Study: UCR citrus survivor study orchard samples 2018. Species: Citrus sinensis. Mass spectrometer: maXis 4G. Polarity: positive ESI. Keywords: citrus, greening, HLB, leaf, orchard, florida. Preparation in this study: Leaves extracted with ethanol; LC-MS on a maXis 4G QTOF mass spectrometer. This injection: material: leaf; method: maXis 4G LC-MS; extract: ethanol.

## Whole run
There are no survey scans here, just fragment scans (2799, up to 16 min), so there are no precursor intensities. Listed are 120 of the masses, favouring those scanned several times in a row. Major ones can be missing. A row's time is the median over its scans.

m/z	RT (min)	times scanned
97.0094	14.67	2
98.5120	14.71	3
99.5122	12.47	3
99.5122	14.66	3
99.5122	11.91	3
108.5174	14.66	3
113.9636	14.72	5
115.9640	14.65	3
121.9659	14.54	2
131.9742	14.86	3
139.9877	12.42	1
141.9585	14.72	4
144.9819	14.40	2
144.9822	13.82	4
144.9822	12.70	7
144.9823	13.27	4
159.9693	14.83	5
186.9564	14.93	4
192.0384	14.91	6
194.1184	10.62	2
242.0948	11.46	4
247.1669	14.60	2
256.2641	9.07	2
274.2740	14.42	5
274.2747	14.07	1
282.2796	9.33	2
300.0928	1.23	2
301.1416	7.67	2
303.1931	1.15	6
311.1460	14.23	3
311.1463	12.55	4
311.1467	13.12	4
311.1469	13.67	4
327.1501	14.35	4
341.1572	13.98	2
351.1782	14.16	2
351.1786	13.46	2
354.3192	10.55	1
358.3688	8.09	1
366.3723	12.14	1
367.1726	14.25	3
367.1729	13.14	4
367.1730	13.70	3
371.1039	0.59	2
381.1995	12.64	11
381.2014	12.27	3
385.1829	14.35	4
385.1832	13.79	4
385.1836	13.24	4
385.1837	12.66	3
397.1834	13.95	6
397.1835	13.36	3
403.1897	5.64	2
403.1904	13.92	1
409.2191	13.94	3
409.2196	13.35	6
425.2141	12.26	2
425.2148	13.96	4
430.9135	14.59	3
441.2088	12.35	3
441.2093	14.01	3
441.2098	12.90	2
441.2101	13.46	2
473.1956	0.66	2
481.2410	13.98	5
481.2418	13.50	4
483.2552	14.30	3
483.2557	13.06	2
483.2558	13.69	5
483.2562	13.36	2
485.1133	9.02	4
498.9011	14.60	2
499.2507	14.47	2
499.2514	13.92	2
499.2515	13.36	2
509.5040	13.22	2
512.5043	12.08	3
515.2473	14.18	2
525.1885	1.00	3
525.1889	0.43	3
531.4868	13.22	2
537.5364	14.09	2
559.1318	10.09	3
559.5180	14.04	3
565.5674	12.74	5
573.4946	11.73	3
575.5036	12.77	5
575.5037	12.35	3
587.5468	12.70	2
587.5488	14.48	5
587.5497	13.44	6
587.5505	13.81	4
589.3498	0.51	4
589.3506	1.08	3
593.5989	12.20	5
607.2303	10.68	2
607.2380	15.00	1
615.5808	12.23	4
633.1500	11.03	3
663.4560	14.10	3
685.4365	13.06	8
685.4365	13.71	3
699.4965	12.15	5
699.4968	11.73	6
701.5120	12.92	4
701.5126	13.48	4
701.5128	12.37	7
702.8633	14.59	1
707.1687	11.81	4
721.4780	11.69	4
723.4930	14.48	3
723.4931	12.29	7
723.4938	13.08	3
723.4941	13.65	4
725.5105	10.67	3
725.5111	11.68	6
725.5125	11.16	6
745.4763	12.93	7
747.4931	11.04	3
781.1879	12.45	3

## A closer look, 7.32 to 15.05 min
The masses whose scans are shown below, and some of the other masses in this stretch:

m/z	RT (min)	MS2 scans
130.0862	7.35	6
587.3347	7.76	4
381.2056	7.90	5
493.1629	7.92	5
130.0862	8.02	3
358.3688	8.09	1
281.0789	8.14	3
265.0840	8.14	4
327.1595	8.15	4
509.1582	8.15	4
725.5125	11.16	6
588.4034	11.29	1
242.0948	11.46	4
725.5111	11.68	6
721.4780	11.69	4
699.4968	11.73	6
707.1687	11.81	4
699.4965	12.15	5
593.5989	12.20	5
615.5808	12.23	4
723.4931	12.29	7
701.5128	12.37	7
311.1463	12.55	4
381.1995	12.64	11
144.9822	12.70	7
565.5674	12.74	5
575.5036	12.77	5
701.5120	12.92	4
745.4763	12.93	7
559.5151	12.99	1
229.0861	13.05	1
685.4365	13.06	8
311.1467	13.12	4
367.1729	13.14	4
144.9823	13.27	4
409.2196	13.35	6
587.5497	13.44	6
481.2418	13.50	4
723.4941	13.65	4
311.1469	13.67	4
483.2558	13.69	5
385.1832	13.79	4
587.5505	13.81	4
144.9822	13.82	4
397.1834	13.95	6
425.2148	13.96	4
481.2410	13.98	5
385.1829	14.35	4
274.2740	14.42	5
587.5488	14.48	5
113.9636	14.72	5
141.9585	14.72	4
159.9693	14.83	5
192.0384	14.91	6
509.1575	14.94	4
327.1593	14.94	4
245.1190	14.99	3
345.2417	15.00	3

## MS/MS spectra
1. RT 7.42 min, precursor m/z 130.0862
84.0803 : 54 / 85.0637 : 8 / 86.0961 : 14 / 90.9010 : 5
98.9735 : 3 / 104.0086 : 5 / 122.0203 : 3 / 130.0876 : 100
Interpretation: The ion is C6H12NO2+. (p = 1.00).
Peak formulas, by exact mass: 130.0876 = precursor; 86.0961 = C5H12N+ loss of CO2; 84.0803 = C5H10N+ loss of CH2O2
Structure candidates for C6H13NO3 [M+H-H2O]+, most likely first: 2-amino-6-hydroxyhexanoic acid, NC(CCCCO)C(=O)O 0.13; none of these 0.87

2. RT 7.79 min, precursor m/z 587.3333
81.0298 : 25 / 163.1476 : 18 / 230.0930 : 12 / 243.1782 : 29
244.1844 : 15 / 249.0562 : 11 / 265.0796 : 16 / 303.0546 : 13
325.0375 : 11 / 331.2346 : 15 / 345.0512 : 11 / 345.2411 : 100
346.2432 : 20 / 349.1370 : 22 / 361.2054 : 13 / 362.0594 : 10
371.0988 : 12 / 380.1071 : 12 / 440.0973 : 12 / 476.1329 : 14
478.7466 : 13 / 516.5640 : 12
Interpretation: Fragments with one fitting formula: 163.1476 C12H19+.

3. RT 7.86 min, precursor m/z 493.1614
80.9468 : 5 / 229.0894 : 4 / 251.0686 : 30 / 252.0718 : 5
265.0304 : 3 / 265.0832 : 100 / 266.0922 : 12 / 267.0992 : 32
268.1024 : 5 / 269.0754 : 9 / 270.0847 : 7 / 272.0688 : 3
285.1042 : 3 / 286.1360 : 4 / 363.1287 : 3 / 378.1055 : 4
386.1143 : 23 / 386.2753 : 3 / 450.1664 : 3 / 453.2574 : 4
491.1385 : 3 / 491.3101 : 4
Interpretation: Ion C29H26NaO6+, likely [M+Na]+ of C29H26O6; structure open. A better scan would help confirm this. (p = 0.77).
Peak formulas, by exact mass: 267.0992 = C15H16NaO3+; 266.0922 = C15H15NaO3+•; 265.0832 = C15H14NaO3+; 251.0686 = C14H12NaO3+

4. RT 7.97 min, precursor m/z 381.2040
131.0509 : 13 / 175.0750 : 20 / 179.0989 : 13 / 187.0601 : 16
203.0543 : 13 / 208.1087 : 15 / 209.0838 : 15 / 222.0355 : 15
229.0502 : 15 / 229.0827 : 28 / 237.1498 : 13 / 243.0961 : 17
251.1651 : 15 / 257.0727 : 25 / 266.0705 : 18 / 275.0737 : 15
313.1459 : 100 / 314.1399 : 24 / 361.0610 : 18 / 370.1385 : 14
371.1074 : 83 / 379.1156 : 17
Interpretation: Best ion formula, uncertain: C22H30NaO4+. Much of the strong signal is not assigned to this ion.

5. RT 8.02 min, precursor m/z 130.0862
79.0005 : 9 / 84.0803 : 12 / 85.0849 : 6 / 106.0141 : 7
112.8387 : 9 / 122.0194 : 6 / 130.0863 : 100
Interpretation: Ion C6H12NO2+, likely [M+H]+ of C6H11NO2; structure open.

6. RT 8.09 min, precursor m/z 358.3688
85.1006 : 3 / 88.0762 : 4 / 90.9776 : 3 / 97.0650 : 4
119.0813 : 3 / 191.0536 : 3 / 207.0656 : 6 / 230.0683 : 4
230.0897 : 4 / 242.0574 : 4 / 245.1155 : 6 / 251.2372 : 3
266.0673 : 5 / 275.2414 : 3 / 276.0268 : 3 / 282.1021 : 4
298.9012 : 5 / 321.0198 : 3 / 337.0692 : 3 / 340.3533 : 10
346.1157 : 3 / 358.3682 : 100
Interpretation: Best ion formula, uncertain: C22H48NO2+.

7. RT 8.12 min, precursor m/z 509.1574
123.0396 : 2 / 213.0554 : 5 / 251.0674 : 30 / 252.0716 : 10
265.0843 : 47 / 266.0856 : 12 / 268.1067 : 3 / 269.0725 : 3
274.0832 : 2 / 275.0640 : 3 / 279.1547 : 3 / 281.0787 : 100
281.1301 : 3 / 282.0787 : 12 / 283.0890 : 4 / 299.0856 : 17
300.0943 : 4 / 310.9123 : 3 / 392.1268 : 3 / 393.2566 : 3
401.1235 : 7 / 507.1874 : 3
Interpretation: Ion C29H26NaO7+, likely [M+Na]+ of C29H26O7; structure open. A better scan would help confirm this. (p = 0.86).
Peak formulas, by exact mass: 281.0787 = C15H14NaO4+; 265.0843 = C15H14NaO3+; 251.0674 = C14H12NaO3+; 213.0554 = C13H9O3+

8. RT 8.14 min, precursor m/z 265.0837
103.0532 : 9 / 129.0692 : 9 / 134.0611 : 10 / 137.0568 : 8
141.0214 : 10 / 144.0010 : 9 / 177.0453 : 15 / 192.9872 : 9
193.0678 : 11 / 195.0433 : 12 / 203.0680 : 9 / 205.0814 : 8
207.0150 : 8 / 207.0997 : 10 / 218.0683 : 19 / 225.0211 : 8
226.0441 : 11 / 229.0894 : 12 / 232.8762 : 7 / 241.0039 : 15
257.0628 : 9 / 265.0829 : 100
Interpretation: Best ion formula, uncertain: C15H14NaO3+. Another ion of the same compound would help confirm this.

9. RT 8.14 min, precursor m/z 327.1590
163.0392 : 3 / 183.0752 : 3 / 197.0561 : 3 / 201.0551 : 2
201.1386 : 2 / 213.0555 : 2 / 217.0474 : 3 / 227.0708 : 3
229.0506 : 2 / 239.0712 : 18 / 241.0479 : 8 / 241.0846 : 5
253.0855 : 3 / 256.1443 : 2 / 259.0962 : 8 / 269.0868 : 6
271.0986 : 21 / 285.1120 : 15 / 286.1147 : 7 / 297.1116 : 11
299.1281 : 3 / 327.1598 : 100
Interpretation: Ion C20H23O4+, likely [M+H]+ of C20H22O4; structure open. (p = 0.90).
Peak formulas, by exact mass: 327.1598 = precursor; 299.1281 = C18H19O4+ loss of C2H4; 297.1116 = C18H17O4+ loss of C2H6; 285.1120 = C17H17O4+ loss of C3H6; 259.0962 = C15H15O4+ loss of C5H8; 253.0855 = C16H13O3+ loss of C4H10O; 239.0712 = C15H11O3+ loss of C5H12O; 229.0506 = C13H9O4+ loss of C7H14; 227.0708 = C14H11O3+; 213.0555 = C13H9O3+; 201.0551 = C12H9O3+; 163.0392 = C9H7O3+
Structure candidates for C20H22O4 [M+H]+, most likely first: Dentatin, C=CC(C)(C)c1c2c(c(OC)c3ccc(=O)oc13)C=CC(C)(C)O2 0.31; Dehydrodieugenol, C=CCc1cc(OC)c(O)c(-c2cc(CC=C)cc(OC)c2O)c1 0.09; C=CC(C)(C)c1c(OC)c2c(c3ccc(=O)oc13)OC(C)(C)C=C2 0.09; C=CCc1cc(O)c(O)c(-c2cc(CC=C)cc(OC)c2OC)c1 0.05; C=CCc1cc(O)c(-c2c(O)cc(CC=C)cc2OC)c(OC)c1 0.04; none of these 0.42

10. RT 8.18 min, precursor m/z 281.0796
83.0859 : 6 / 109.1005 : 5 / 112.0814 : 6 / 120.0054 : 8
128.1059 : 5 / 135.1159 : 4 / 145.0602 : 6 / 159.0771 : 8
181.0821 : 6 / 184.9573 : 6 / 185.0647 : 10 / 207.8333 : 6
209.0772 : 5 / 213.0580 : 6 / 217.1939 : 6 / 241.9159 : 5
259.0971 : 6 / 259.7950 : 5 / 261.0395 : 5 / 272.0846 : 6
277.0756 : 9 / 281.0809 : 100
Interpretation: Fragments with one fitting formula: 145.0602 C5H9N2O3+, 109.1005 C8H13+, 83.0859 C6H11+.

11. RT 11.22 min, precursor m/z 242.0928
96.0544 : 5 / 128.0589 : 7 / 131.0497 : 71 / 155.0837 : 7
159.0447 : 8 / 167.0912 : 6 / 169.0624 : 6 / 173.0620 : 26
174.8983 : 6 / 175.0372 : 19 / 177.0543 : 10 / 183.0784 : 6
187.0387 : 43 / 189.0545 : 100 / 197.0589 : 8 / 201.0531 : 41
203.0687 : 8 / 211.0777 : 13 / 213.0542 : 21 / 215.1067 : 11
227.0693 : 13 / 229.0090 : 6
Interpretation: Candidate ion formulas, none certain: C13H12N3O2+ 0.83. The first would be C13H11N3O2 as [M+H]+. Under C13H12N3O2+: assigned product ions: 159.0447 C10H7O2+, 131.0497 C9H7O+.

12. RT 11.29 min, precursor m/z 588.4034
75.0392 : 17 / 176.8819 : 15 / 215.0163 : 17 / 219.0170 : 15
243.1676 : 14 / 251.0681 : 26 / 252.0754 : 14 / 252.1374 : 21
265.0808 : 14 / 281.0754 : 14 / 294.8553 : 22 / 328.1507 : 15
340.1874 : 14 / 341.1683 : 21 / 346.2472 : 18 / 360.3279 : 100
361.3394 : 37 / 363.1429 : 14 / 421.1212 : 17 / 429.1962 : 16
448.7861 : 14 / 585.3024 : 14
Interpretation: Best ion formula, uncertain: C36H55NNaO4+. Another ion of the same compound would help confirm this. Much of the strong signal is not assigned to this ion.

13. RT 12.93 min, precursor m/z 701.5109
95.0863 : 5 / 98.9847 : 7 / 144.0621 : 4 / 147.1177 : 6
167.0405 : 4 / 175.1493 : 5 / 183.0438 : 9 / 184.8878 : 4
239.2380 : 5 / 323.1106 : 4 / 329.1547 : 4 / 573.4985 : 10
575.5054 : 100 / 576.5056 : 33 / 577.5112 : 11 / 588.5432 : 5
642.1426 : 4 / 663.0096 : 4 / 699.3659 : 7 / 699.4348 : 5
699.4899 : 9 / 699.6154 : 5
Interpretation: Ion C39H74O8P+, likely [M+H]+ of C39H73O8P; structure open. (p = 0.93).
Peak formulas, by exact mass: 575.5054 = C37H67O4+; 573.4985 = C34H70O4P+; 239.2380 = C16H31O+; 183.0438 = C12H7O2+; 147.1177 = C11H15+; 98.9847 = H4O4P+; 95.0863 = C7H11+
Structure candidates for C39H73O8P [M+H]+, most likely first: 1-palmitoyl-2-linoleoyl-glycero-3-phosphoethanol, CCCCCC=CCC=CCCCCCCCC(=O)OC(COC(=O)CCCCCCCCCCCCCCC)COP(=O)(O)OCC 0.21; CCCCC=CCC=CCCCCCCCC(=O)OC(COC(=O)CCCCCCCCCCCCCCCC)COP(=O)(O)OCC 0.04; CCCCCCC=CCC=CCCCCCCCC(=O)OC(COC(=O)CCCCCCCCCCCCCC)COP(=O)(O)OCC 0.04; CCCCCC=CCC=CCCCCCCCC(=O)OC(COC(=O)C(C)CCCCCCCCCCCCC)COP(=O)(O)OCC 0.03; CCCCCCCC=CCCCCCCCC(=O)OCC(COP(=O)(O)OCC)OC(=O)CCCCCCCC=CCCCCCCC 0.03; none of these 0.65

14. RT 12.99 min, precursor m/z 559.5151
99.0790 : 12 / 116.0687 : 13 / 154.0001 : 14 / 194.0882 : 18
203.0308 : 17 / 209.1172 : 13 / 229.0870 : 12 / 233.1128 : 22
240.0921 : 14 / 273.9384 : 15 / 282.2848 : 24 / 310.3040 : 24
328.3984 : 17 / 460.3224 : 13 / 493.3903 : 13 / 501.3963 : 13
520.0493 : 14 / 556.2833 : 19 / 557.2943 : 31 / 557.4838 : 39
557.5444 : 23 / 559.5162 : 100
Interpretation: Best ion formula, uncertain: C34H68N2NaO2+. Another ion of the same compound would help confirm this. Much of the strong signal is not assigned to this ion.

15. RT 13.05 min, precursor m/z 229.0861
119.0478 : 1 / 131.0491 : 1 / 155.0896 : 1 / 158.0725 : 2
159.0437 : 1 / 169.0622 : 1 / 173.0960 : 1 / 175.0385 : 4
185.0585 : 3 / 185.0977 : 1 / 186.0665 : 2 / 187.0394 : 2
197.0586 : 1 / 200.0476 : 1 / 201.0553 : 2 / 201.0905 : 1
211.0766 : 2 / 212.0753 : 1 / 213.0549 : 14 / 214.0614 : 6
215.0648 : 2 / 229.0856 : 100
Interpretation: Ion C14H13O3+, likely [M+H]+ of C14H12O3; structure open. (p = 0.93).
Peak formulas, by exact mass: 229.0856 = precursor; 214.0614 = C13H10O3+•; 213.0549 = C13H9O3+ loss of CH4; 211.0766 = C14H11O2+ loss of H2O; 201.0905 = C13H13O2+ loss of CO; 201.0553 = C12H9O3+ loss of C2H4; 187.0394 = C11H7O3+ loss of C3H6; 175.0385 = C10H7O3+ loss of C4H6; 173.0960 = C12H13O+ loss of C2O2; 159.0437 = C10H7O2+ loss of C4H6O; 158.0725 = C11H10O+•; 131.0491 = C9H7O+ loss of C5H6O2
Structure candidates for C14H12O3 [M+H]+, most likely first: Seselin, CC1(C)C=Cc2c(ccc3ccc(=O)oc23)O1 0.19; Xanthyletin, CC1(C)C=Cc2cc3ccc(=O)oc3cc2O1 0.11; none of these 0.70

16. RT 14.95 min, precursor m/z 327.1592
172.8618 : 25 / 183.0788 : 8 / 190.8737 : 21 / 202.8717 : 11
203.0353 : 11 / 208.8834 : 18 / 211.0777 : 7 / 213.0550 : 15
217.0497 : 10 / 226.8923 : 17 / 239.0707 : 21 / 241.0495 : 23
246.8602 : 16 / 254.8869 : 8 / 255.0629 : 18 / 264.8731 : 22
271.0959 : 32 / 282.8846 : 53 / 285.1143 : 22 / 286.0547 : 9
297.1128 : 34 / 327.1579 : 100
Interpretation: Ion C20H23O4+, likely [M+H]+ of C20H22O4; structure open.

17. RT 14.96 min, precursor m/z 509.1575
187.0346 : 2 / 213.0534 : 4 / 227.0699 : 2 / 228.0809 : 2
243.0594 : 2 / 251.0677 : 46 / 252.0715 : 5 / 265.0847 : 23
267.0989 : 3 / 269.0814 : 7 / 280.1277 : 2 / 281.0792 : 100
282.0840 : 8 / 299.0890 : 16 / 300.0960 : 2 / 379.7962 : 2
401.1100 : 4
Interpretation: Ion C29H26NaO7+, likely [M+Na]+ of C29H26O7; structure open. A better scan would help confirm this. (p = 0.86).
Peak formulas, by exact mass: 299.0890 = C15H16NaO5+; 281.0792 = C15H14NaO4+; 269.0814 = C16H13O4+; 265.0847 = C15H14NaO3+; 251.0677 = C14H12NaO3+

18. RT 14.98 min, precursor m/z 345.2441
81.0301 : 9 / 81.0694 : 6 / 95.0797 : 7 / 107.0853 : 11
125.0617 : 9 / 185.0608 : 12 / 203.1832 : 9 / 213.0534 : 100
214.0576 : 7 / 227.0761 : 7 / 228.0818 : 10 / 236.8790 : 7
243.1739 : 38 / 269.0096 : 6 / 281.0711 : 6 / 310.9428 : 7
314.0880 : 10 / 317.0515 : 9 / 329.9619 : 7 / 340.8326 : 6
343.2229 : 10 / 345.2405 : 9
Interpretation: Best ion formula, uncertain: C22H33O3+. A better scan would help confirm this. Much of the strong signal is not assigned to this ion.

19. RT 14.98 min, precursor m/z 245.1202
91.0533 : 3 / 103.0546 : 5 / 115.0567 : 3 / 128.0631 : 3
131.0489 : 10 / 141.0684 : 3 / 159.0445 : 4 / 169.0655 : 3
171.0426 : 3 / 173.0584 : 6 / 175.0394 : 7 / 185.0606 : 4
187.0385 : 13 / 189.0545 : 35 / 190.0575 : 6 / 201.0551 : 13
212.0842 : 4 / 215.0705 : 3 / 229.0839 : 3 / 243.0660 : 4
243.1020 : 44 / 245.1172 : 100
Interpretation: Ion C15H17O3+, likely [M+H]+ of C15H16O3; structure open. (p = 0.85).
Peak formulas, by exact mass: 245.1172 = precursor; 215.0705 = C13H11O3+ loss of C2H6; 201.0551 = C12H9O3+ loss of C3H8; 189.0545 = C11H9O3+ loss of C4H8; 187.0385 = C11H7O3+ loss of C4H10; 185.0606 = C12H9O2+ loss of C3H8O; 175.0394 = C10H7O3+ loss of C5H10; 169.0655 = C12H9O+ loss of C3H8O2; 159.0445 = C10H7O2+ loss of C5H10O; 131.0489 = C9H7O+; 103.0546 = C8H7+

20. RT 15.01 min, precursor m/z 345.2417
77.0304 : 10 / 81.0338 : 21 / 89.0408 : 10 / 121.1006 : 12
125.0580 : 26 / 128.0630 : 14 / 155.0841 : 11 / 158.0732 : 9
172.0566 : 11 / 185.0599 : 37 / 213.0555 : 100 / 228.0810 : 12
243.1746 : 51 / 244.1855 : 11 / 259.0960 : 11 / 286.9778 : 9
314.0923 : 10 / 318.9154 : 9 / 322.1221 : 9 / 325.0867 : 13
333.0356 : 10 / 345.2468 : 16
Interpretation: Best ion formula, uncertain: C22H33O3+. A better scan would help confirm this. Much of the strong signal is not assigned to this ion.

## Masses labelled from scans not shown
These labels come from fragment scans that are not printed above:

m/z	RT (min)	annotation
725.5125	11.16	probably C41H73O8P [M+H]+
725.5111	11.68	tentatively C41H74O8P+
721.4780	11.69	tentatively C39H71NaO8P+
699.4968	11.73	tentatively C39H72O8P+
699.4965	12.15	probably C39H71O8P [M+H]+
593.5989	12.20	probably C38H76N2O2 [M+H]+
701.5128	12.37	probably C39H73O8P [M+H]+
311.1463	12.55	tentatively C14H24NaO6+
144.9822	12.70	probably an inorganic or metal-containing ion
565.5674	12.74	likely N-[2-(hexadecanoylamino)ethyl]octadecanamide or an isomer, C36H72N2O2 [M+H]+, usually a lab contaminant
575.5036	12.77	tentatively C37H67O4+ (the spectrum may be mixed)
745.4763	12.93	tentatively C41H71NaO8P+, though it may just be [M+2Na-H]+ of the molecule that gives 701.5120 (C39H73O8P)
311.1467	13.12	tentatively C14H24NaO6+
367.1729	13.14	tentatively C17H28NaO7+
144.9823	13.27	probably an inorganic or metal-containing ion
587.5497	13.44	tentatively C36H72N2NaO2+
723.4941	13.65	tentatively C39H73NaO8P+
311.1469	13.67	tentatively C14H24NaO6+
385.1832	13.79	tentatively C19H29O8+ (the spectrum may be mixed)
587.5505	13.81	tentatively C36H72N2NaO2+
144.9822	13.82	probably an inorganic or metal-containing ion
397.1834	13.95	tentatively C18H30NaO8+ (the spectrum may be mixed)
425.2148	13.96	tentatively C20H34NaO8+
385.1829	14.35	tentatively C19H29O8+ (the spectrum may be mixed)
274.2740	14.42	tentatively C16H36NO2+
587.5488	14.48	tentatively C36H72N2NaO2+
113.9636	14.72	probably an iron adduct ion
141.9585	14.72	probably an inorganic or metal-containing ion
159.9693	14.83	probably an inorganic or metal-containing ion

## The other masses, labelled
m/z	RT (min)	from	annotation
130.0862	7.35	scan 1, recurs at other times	C6H12NO2+ (perhaps background, or a peak's tail)
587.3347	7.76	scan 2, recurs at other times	not assigned (perhaps background, or a peak's tail)
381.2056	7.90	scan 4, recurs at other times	tentatively C22H30NaO4+ (the spectrum may be mixed) (perhaps background, or a peak's tail)
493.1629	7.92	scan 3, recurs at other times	probably C29H26O6 [M+Na]+ (perhaps background, or a peak's tail)
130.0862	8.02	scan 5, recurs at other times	probably C6H11NO2 [M+H]+ (perhaps background, or a peak's tail)
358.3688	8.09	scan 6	tentatively C22H48NO2+
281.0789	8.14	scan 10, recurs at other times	not assigned (perhaps background, or a peak's tail)
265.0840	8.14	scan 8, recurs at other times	tentatively C15H14NaO3+ (perhaps background, or a peak's tail)
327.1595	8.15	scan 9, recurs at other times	probably C20H22O4 [M+H]+ (perhaps background, or a peak's tail)
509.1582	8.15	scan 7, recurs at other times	probably C29H26O7 [M+Na]+ (perhaps background, or a peak's tail)
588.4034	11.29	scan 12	tentatively C36H55NNaO4+ (the spectrum may be mixed)
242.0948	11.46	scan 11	not assigned
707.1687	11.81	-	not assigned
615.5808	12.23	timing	probably [M+Na]+ of the molecule that gives 593.5989 (C38H76N2O2)
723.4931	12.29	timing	probably [M+Na]+ of the molecule that gives 701.5128 (C39H73O8P)
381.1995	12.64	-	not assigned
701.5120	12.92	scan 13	probably C39H73O8P [M+H]+
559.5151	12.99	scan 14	tentatively C34H68N2NaO2+ (the spectrum may be mixed)
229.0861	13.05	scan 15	probably C14H12O3 [M+H]+
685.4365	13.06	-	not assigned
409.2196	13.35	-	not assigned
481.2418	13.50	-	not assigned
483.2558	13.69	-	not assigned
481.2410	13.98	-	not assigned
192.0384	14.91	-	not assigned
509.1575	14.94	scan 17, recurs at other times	probably C29H26O7 [M+Na]+ (perhaps background, or a peak's tail)
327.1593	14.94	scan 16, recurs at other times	probably C20H22O4 [M+H]+ (perhaps background, or a peak's tail)
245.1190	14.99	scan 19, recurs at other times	probably C15H16O3 [M+H]+ (perhaps background, or a peak's tail)
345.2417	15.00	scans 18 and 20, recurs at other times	tentatively C22H33O3+ (the spectrum may be mixed) (perhaps background, or a peak's tail)

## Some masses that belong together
- At 12.20 min, 2 masses probably come from one molecule, C38H76N2O2: 593.5989 [M+H]+ and 615.5808 [M+Na]+.
- At 12.37 min, 2 masses probably come from one molecule, C39H73O8P: 701.5128 [M+H]+ and 723.4931 [M+Na]+.